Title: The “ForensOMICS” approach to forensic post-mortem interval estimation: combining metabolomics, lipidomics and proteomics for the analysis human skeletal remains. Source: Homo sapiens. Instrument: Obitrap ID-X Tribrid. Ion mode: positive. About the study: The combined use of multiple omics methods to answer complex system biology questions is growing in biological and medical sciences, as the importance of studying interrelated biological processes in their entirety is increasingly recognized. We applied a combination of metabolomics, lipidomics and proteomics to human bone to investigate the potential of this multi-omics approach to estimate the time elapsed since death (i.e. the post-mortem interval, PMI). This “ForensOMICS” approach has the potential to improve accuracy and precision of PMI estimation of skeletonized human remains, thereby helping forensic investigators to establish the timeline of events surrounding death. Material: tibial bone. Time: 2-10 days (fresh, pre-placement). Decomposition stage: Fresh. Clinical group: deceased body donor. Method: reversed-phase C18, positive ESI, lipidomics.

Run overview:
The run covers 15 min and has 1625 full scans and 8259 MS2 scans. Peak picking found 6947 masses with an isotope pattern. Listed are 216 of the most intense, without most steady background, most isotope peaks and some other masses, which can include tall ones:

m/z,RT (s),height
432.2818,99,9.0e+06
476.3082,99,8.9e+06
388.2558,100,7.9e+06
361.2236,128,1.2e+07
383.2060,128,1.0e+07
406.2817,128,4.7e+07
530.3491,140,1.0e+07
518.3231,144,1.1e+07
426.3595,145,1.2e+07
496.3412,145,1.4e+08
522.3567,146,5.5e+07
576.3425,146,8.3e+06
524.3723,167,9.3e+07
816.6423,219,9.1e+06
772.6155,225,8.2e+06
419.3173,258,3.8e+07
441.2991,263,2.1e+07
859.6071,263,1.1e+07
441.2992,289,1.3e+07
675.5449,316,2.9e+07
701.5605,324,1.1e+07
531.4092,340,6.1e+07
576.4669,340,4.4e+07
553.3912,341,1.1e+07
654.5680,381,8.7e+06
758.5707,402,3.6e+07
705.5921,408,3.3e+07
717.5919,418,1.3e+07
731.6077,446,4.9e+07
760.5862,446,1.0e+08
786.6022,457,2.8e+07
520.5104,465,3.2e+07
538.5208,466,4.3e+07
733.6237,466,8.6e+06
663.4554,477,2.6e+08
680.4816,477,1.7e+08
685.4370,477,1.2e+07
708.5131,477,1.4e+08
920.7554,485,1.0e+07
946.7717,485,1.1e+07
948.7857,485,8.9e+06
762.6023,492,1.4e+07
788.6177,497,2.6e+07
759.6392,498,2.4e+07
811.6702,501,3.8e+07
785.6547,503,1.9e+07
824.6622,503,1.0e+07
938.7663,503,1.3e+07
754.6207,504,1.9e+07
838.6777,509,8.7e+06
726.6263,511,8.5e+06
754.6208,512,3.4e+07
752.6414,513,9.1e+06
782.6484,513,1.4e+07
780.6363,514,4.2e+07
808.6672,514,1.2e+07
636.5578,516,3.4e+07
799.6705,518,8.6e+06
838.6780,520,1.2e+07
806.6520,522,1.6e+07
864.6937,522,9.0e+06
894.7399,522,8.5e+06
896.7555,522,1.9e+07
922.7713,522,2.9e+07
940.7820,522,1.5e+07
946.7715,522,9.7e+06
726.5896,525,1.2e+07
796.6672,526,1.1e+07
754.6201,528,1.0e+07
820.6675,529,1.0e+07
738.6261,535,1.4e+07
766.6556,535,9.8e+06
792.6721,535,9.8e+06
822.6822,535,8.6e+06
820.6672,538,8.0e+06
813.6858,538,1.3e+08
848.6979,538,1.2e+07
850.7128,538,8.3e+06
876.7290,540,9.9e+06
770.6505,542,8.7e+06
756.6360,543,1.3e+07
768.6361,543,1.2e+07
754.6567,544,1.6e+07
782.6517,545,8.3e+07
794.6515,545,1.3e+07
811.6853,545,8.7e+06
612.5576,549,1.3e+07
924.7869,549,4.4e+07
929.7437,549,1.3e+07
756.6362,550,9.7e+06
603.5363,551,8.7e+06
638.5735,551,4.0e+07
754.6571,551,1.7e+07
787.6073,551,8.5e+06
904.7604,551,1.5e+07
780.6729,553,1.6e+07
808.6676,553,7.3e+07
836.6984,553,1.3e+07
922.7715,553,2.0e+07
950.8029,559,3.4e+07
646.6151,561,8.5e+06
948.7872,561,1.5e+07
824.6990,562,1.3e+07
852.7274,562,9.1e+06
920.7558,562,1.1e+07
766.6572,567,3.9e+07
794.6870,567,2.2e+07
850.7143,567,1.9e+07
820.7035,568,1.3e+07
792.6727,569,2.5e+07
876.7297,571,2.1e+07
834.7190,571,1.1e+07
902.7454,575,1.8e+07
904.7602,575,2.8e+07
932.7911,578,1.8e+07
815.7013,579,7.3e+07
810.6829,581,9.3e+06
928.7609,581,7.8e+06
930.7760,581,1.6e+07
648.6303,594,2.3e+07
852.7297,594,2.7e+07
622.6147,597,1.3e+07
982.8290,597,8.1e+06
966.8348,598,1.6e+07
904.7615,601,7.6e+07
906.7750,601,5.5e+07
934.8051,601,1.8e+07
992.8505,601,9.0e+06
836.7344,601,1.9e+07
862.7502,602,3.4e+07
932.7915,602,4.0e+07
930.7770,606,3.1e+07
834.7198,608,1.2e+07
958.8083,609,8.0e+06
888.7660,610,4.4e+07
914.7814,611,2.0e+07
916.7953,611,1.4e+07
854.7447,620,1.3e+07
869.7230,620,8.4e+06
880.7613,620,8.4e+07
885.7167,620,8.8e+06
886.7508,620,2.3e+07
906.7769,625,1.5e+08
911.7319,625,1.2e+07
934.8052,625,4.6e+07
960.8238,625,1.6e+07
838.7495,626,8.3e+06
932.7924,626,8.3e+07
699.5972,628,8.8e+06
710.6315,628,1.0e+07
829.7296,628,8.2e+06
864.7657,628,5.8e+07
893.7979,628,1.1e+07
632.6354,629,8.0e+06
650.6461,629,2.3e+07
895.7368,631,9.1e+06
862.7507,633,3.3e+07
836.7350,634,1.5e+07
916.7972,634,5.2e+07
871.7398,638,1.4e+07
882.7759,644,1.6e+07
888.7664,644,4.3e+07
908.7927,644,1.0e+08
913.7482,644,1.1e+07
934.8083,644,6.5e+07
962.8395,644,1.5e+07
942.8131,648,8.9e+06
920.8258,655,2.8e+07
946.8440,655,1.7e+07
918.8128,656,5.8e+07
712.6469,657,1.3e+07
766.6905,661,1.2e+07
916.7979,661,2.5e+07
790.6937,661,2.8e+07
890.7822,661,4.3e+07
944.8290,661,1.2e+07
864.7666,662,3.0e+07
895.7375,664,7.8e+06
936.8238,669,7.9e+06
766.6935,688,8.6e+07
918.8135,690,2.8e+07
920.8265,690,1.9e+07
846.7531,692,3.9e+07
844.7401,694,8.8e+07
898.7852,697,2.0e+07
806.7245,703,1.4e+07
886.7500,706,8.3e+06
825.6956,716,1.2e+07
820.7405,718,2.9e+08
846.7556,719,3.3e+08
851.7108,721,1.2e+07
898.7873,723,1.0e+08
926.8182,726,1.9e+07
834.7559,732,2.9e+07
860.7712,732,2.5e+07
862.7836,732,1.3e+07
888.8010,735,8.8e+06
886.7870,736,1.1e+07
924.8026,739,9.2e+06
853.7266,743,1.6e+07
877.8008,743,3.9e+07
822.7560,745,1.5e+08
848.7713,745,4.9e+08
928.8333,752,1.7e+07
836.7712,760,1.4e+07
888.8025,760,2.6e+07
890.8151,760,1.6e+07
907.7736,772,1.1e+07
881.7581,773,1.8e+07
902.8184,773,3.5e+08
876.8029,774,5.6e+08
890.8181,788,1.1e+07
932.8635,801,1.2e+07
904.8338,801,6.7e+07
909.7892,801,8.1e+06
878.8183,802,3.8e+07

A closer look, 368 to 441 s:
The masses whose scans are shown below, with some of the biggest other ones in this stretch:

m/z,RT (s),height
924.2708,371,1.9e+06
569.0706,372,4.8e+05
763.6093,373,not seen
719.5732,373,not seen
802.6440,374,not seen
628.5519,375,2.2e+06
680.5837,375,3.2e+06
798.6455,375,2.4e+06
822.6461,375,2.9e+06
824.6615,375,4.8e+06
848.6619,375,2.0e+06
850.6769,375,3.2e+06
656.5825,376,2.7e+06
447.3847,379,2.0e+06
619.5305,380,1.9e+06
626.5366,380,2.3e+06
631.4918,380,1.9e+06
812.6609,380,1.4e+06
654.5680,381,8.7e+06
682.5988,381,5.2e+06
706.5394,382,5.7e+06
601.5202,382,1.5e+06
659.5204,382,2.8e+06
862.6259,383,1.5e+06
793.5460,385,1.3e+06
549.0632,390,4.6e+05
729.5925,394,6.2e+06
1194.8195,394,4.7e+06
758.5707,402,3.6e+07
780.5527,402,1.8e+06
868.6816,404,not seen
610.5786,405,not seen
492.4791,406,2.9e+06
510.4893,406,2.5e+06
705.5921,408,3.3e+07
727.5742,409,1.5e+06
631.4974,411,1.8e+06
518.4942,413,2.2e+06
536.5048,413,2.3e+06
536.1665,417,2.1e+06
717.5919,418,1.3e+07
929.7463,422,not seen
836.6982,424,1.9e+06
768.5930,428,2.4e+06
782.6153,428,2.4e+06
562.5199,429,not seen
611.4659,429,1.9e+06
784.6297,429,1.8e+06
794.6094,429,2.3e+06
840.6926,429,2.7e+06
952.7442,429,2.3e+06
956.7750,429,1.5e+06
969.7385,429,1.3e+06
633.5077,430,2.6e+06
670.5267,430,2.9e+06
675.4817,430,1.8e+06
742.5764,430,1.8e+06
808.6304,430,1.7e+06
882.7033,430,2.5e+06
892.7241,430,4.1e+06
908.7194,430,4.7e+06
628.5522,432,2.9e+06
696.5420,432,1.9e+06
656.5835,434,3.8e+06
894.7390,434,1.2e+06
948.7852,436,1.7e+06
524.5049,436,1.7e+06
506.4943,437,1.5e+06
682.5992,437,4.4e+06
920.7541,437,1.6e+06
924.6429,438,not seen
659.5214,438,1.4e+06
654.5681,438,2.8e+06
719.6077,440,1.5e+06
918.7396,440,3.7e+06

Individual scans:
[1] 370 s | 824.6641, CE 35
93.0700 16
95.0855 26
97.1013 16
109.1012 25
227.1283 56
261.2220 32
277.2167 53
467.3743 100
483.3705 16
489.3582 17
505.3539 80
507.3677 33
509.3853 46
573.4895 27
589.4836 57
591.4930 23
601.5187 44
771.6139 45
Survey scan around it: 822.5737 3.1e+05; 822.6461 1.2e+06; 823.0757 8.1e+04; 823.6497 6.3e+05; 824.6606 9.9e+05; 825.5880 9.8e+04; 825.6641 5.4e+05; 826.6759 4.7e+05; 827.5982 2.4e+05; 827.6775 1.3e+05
Peaks explained: 589.4836 C37H65O5+, 467.3743 C28H51O5+, 227.1283 C12H19O4+. Ion formula probably C48H90NO9+.

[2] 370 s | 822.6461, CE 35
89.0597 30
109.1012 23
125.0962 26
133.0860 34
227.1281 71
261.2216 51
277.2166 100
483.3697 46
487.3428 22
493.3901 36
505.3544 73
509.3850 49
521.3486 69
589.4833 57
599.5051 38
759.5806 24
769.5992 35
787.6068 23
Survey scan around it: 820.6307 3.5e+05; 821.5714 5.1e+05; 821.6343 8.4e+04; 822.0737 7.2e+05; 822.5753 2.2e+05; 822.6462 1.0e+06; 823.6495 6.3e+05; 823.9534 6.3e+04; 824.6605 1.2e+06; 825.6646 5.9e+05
Ion formula probably C48H88NO9+.

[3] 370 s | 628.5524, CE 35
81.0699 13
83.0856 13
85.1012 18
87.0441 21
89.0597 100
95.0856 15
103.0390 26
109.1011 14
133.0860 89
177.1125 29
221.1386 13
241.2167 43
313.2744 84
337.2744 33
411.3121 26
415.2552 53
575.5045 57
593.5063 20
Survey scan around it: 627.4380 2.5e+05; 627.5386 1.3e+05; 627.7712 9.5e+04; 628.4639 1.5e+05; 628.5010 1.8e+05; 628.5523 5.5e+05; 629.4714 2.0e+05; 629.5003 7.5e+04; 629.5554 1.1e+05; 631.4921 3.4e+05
Assigned product ions: 575.5045 C37H67O4+, 313.2744 C19H37O3+, 241.2167 C15H29O2+. Ion formula probably C37H74NO6+.

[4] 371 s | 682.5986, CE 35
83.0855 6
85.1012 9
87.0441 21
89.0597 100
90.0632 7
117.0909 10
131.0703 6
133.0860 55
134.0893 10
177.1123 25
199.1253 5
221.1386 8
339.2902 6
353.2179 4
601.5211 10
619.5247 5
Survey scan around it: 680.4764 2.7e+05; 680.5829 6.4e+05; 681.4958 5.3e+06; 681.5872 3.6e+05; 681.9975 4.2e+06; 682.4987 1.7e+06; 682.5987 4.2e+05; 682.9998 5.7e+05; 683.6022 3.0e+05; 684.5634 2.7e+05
Assigned product ions: 601.5211 C39H69O4+, 117.0909 C6H13O2+, 87.0441 C4H7O2+, 85.1012 C6H13+. Ion formula probably C41H80NO6+. The spectrum may be mixed.

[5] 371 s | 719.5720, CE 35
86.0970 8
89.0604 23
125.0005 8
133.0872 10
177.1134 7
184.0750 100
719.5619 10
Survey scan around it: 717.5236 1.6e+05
Peaks explained: 184.0750 C12H10NO+, 125.0005 C2H6O4P+, 86.0970 C5H12N+. Ion C39H80N2O7P+, likely [M+H]+ of C39H79N2O7P; structure open.

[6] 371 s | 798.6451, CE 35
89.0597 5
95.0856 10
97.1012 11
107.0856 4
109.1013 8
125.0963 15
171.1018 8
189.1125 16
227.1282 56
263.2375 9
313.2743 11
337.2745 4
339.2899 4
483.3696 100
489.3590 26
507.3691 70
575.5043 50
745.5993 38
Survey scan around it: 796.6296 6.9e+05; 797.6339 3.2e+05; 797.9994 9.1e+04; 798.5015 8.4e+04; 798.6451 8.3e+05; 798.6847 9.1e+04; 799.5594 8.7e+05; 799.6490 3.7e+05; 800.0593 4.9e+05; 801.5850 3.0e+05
Assigned product ions: 745.5993 C46H81O7+, 575.5043 C37H67O4+, 483.3696 C28H51O6+, 227.1282 C12H19O4+, 189.1125 C9H17O4+, 125.0963 C8H13O+. Ion formula probably C46H88NO9+.

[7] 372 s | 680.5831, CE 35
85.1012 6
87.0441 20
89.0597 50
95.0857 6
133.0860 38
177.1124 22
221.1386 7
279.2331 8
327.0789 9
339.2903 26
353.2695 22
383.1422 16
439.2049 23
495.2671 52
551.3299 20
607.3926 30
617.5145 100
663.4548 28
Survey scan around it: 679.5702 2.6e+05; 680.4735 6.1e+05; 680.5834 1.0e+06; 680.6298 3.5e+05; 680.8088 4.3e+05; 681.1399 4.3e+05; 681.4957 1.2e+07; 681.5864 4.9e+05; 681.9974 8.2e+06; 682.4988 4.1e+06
Fragment formulas: 617.5145 C39H69O5+, 339.2903 C21H39O3+. Ion formula probably C41H78NO6+. The spectrum may be mixed.

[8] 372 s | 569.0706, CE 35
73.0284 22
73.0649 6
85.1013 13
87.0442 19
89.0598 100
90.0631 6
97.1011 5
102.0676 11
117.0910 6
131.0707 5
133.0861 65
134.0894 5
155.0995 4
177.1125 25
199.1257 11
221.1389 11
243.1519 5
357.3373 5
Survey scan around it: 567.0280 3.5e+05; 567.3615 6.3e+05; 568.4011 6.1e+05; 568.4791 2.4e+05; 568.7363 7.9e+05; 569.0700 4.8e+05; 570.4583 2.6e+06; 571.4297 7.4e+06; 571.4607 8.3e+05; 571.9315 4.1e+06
Tentative formulas, best first: C24H22ClO14+, score 0.18. By mass alone: 117.0910 C6H13O2+, 89.0598 C4H9O2+, 87.0442 C4H7O2+, 85.1013 C6H13+, 73.0284 C3H5O2+. Possible markers: 89.0598 (polyethylene glycol unit). The spectrum may be mixed.

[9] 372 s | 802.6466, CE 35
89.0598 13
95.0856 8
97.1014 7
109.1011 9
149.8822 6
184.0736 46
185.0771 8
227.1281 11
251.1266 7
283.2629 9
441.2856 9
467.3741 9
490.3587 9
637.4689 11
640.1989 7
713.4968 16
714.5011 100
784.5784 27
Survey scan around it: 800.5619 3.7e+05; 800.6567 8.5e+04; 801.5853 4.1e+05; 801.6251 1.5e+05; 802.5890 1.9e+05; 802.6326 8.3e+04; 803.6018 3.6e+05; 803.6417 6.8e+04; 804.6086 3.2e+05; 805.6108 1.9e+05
By mass alone: 109.1011 C8H13+, 97.1014 C7H13+, 95.0856 C7H11+, 89.0598 C4H9O2+.

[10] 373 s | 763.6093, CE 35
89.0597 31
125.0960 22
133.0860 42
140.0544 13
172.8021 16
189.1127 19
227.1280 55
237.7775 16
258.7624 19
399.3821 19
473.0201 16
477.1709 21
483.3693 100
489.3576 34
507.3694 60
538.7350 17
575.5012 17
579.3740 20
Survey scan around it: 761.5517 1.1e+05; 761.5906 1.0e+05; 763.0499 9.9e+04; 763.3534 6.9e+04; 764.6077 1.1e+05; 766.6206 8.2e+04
Fragments: 507.3694 C30H51O6+, 483.3693 C28H51O6+, 227.1280 C12H19O4+. Ion formula probably C46H83O8+.

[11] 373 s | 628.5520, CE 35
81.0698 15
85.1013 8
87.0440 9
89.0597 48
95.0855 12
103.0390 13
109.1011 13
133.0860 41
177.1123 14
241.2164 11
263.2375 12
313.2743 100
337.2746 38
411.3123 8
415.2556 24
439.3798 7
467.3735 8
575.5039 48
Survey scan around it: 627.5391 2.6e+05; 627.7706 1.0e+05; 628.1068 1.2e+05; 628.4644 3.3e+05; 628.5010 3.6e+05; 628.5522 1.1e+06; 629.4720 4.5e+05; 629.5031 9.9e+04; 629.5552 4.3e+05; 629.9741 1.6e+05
Peaks explained: 575.5039 C37H67O4+, 313.2743 C19H37O3+. Ion formula probably C37H74NO6+.

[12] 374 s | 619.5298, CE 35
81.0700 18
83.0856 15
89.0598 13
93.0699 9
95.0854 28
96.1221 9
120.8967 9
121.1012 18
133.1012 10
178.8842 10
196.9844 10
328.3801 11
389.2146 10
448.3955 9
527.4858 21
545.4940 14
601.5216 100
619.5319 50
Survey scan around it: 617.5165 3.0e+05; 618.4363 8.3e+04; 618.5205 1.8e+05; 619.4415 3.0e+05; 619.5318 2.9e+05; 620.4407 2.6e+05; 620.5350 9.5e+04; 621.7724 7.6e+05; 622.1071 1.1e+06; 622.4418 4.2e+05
Fragment formulas: 601.5216 C39H69O4+, 545.4940 C36H65O3+, 121.1012 C9H13+, 95.0854 C7H11+, 83.0856 C6H11+, 81.0700 C6H9+. Ion formula probably C39H71O5+. The spectrum may be mixed.

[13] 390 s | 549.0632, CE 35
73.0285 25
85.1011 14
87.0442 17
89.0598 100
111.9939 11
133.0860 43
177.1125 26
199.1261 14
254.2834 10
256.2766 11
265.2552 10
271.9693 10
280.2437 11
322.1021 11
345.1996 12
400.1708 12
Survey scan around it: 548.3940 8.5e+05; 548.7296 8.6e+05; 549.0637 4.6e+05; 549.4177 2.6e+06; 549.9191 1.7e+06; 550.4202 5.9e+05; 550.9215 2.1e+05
By mass alone: 89.0598 C4H9O2+, 87.0442 C4H7O2+, 85.1011 C6H13+, 73.0285 C3H5O2+. Possible markers: 89.0598 (polyethylene glycol unit). The spectrum may be mixed.

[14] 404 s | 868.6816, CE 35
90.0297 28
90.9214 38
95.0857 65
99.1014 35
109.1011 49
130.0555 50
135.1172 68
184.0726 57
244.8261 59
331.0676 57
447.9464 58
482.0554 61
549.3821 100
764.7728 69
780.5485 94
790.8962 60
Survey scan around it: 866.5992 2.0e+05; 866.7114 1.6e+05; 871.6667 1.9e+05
Fragments: 184.0726 C5H15NO4P+, 135.1172 C10H15+, 95.0857 C7H11+. PC 42:3, C50H94NO8P, [M+H]+; phosphatidylcholine by its class-specific fragments.

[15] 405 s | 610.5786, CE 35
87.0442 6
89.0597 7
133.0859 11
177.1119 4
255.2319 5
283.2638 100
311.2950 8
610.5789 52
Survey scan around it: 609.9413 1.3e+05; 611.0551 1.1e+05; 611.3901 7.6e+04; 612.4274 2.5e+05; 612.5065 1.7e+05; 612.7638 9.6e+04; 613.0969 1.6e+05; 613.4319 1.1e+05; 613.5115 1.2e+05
Assigned product ions: 311.2950 C20H39O2+, 283.2638 C18H35O2+. Composition C38H76NO4+; not identified further.

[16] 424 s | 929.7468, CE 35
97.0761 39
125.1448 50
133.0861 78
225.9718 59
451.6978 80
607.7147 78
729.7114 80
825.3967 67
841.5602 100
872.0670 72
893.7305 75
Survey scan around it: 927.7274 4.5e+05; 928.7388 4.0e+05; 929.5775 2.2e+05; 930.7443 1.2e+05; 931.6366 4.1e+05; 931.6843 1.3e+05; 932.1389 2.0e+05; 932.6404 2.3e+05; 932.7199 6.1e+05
Ion formula probably C60H98NO6+. The selected precursor is its M+1 isotope peak.

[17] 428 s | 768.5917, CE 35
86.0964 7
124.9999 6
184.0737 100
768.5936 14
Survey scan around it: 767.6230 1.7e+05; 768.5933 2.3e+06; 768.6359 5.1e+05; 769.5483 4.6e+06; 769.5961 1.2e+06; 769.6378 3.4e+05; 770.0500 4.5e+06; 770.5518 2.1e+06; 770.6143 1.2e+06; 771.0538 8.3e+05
Assigned product ions: 184.0737 C5H15NO4P+, 124.9999 C2H6O4P+, 86.0964 C5H12N+. Composition C44H83NO7P+; not identified further. Class: Glycerophospholipids.

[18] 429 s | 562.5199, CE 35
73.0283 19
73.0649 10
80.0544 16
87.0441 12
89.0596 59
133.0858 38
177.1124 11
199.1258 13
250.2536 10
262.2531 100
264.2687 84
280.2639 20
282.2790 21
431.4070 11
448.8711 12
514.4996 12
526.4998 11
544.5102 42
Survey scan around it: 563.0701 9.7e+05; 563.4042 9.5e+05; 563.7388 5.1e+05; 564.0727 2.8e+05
Peaks explained: 264.2687 C18H34N+, 262.2531 C18H32N+. Level 3: Cer 36:3;O2 | C36H67NO3 | [M+H]+.

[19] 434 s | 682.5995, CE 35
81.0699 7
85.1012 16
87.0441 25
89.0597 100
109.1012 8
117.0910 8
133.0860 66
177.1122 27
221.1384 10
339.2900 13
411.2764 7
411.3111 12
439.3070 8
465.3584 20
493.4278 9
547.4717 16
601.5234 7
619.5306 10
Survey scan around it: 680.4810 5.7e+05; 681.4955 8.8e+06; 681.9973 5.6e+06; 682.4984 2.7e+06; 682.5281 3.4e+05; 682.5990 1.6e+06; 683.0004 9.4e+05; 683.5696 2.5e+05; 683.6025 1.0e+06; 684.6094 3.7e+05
Assigned ions: 339.2900 C21H39O3+, 87.0441 C4H7O2+, 85.1012 C6H13+. Ion C41H80NO6+, likely [M+NH4]+ of C41H76O6; structure open. The spectrum may be mixed.

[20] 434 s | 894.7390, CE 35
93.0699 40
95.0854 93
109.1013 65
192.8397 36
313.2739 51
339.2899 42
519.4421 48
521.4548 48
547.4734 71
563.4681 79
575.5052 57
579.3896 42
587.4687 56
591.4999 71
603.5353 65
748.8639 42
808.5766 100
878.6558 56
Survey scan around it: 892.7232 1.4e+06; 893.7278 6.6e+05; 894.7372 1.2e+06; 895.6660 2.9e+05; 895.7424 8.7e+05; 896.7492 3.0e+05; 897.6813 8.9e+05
By mass alone: 109.1013 C8H13+, 95.0854 C7H11+, 93.0699 C7H9+.

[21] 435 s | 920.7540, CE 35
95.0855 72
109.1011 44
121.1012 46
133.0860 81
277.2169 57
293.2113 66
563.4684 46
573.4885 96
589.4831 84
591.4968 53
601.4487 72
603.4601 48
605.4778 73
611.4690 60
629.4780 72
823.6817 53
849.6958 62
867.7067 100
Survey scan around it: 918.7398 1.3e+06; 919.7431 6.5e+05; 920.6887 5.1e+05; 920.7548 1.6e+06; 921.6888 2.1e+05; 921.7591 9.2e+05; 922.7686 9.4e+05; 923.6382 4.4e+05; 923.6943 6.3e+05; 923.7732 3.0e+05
Fragments: 867.7067 C55H95O7+, 605.4778 C37H65O6+, 589.4831 C37H65O5+, 573.4885 C37H65O4+. Ion formula probably C55H102NO9+.

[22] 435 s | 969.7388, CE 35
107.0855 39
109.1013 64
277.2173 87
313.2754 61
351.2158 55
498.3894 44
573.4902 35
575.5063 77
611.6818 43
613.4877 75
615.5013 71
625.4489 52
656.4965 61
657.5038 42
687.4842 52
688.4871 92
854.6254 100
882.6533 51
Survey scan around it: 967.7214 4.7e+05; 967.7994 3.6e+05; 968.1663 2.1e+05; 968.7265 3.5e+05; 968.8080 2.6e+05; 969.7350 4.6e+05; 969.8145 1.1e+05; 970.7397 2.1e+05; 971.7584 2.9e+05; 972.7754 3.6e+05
By mass alone: 109.1013 C8H13+, 107.0855 C8H11+.

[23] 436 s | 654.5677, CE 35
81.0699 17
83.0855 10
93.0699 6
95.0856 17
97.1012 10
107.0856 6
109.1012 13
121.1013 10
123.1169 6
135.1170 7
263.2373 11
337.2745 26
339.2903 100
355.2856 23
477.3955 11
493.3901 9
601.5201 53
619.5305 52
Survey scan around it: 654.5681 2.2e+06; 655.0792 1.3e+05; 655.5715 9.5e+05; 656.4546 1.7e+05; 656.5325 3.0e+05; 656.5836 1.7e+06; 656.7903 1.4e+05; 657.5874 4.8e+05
Peaks explained: 619.5305 C39H71O5+, 601.5201 C39H69O4+, 339.2903 C21H39O3+, 337.2745 C21H37O3+. Ion C39H76NO6+, likely [M+NH4]+ of C39H72O6; structure open.

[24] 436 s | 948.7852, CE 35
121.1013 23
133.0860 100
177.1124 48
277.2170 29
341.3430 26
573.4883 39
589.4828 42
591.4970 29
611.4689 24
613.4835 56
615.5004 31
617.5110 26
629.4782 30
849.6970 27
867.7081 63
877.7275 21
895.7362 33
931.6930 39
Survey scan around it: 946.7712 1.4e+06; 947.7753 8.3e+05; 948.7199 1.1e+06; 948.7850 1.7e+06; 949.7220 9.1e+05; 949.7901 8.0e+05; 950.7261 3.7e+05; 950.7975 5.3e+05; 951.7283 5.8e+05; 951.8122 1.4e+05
By mass alone: 121.1013 C9H13+.

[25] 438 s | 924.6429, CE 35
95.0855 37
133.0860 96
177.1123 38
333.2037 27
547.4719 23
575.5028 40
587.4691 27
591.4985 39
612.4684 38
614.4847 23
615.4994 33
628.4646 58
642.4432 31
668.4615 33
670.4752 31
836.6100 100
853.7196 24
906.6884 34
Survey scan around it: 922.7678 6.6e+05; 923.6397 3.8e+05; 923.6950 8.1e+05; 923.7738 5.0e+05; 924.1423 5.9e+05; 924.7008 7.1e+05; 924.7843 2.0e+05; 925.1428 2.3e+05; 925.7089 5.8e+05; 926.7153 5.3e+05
By mass alone: 95.0855 C7H11+.

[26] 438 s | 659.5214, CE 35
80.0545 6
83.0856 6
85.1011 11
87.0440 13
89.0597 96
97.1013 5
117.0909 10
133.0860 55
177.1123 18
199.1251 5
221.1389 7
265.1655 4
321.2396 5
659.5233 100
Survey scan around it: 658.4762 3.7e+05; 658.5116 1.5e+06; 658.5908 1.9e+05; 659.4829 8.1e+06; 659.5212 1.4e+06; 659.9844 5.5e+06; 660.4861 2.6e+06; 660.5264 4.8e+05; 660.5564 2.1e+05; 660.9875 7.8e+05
Ion formula probably C39H72NaO6+. The spectrum may be mixed.

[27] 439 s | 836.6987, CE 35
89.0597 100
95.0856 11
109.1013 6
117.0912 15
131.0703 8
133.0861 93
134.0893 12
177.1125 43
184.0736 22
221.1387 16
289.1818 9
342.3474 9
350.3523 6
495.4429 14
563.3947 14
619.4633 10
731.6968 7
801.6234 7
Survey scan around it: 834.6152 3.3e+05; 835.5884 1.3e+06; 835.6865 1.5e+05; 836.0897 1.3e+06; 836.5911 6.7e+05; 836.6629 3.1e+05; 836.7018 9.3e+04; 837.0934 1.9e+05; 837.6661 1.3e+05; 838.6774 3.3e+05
By mass alone: 131.0703 C6H11O3+, 117.0912 C6H13O2+, 109.1013 C8H13+, 95.0856 C7H11+, 89.0597 C4H9O2+. Possible markers: 89.0597 (polyethylene glycol unit). The spectrum may be mixed.

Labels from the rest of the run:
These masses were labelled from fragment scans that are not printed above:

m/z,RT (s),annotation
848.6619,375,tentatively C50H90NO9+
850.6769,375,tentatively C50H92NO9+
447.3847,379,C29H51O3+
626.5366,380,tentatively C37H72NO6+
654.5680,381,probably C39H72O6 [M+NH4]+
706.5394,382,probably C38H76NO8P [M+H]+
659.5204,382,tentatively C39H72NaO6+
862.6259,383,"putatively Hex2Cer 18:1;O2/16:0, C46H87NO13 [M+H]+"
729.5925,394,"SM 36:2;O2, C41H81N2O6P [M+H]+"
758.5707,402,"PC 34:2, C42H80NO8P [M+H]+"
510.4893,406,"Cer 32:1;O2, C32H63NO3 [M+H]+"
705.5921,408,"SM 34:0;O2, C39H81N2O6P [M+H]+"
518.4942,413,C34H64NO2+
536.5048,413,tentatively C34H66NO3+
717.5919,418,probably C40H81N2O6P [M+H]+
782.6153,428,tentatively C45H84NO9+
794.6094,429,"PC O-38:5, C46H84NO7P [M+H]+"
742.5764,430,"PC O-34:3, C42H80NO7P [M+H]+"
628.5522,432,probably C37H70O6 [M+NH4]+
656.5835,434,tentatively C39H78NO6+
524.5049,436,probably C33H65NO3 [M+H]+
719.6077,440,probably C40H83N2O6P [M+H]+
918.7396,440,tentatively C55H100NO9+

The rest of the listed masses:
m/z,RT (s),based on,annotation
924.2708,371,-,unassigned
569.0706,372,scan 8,unassigned
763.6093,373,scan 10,"tentatively C46H83O8+ (not in the survey scan, so doubtful)"
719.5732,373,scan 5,"probably C39H79N2O7P [M+H]+ (not in the survey scan, so doubtful)"
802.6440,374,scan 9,unassigned
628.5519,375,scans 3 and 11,tentatively C37H74NO6+
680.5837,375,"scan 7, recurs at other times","tentatively C41H78NO6+ (the spectrum may be mixed) (perhaps background, or a peak's tail)"
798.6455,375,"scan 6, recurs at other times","tentatively C46H88NO9+ (perhaps background, or a peak's tail)"
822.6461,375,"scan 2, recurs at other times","tentatively C48H88NO9+ (perhaps background, or a peak's tail)"
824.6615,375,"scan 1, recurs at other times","tentatively C48H90NO9+ (perhaps background, or a peak's tail)"
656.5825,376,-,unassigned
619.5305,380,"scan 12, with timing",probably [M+H-H2O]+ of the molecule that gives 654.5680 (C39H72O6)
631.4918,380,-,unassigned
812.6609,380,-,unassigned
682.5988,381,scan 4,tentatively C41H80NO6+ (the spectrum may be mixed)
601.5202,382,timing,probably [M+H-2H2O]+ of the molecule that gives 654.5680 (C39H72O6)
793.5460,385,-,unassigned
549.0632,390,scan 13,unassigned
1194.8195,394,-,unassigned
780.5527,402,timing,probably [M+Na]+ of the molecule that gives 758.5707 (PC 34:2)
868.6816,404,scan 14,"PC 42:3, C50H94NO8P [M+H]+ (not in the survey scan, so doubtful)"
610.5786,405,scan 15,"C38H76NO4+ (not in the survey scan, so doubtful)"
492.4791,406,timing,probably [M+H-H2O]+ of the molecule that gives 510.4893 (Cer 32:1;O2)
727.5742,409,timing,probably [M+Na]+ of the molecule that gives 705.5921 (SM 34:0;O2)
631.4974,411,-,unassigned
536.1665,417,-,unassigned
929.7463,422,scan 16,"perhaps an isotope peak of C60H98NO6+ (not in the survey scan, so doubtful)"
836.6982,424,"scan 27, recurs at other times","unassigned (perhaps background, or a peak's tail)"
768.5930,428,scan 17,C44H83NO7P+
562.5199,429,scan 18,"Cer 36:3;O2, C36H67NO3 [M+H]+ (not in the survey scan, so doubtful)"
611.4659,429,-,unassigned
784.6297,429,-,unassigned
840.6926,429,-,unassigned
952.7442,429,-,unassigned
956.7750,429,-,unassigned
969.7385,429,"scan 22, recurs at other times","unassigned (perhaps background, or a peak's tail)"
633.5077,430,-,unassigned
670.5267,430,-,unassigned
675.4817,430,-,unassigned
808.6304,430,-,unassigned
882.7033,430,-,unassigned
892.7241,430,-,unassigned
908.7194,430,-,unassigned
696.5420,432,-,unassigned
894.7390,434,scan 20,unassigned
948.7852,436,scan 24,unassigned
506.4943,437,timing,probably [M+H-H2O]+ of the molecule that gives 524.5049 (C33H65NO3)
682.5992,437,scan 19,probably C41H76O6 [M+NH4]+ (the spectrum may be mixed)
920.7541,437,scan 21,tentatively C55H102NO9+
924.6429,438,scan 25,unassigned
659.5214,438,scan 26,tentatively C39H72NaO6+ (the spectrum may be mixed)
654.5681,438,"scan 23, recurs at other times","probably C39H72O6 [M+NH4]+ (perhaps background, or a peak's tail)"

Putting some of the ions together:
- At 381 s, 3 masses probably come from one molecule, C39H72O6: 654.5680 [M+NH4]+, 619.5305 [M+H-H2O]+ and 601.5202 [M+H-2H2O]+.
- At 402 s, 2 masses probably come from one molecule, PC 34:2 (C42H80NO8P): 758.5707 [M+H]+ and 780.5527 [M+Na]+.
- At 406 s, 2 masses probably come from one molecule, Cer 32:1;O2 (C32H63NO3): 510.4893 [M+H]+ and 492.4791 [M+H-H2O]+.
- At 408 s, 2 masses probably come from one molecule, SM 34:0;O2 (C39H81N2O6P): 705.5921 [M+H]+ and 727.5742 [M+Na]+.
- At 436 s, 2 masses probably come from one molecule, C33H65NO3: 524.5049 [M+H]+ and 506.4943 [M+H-H2O]+.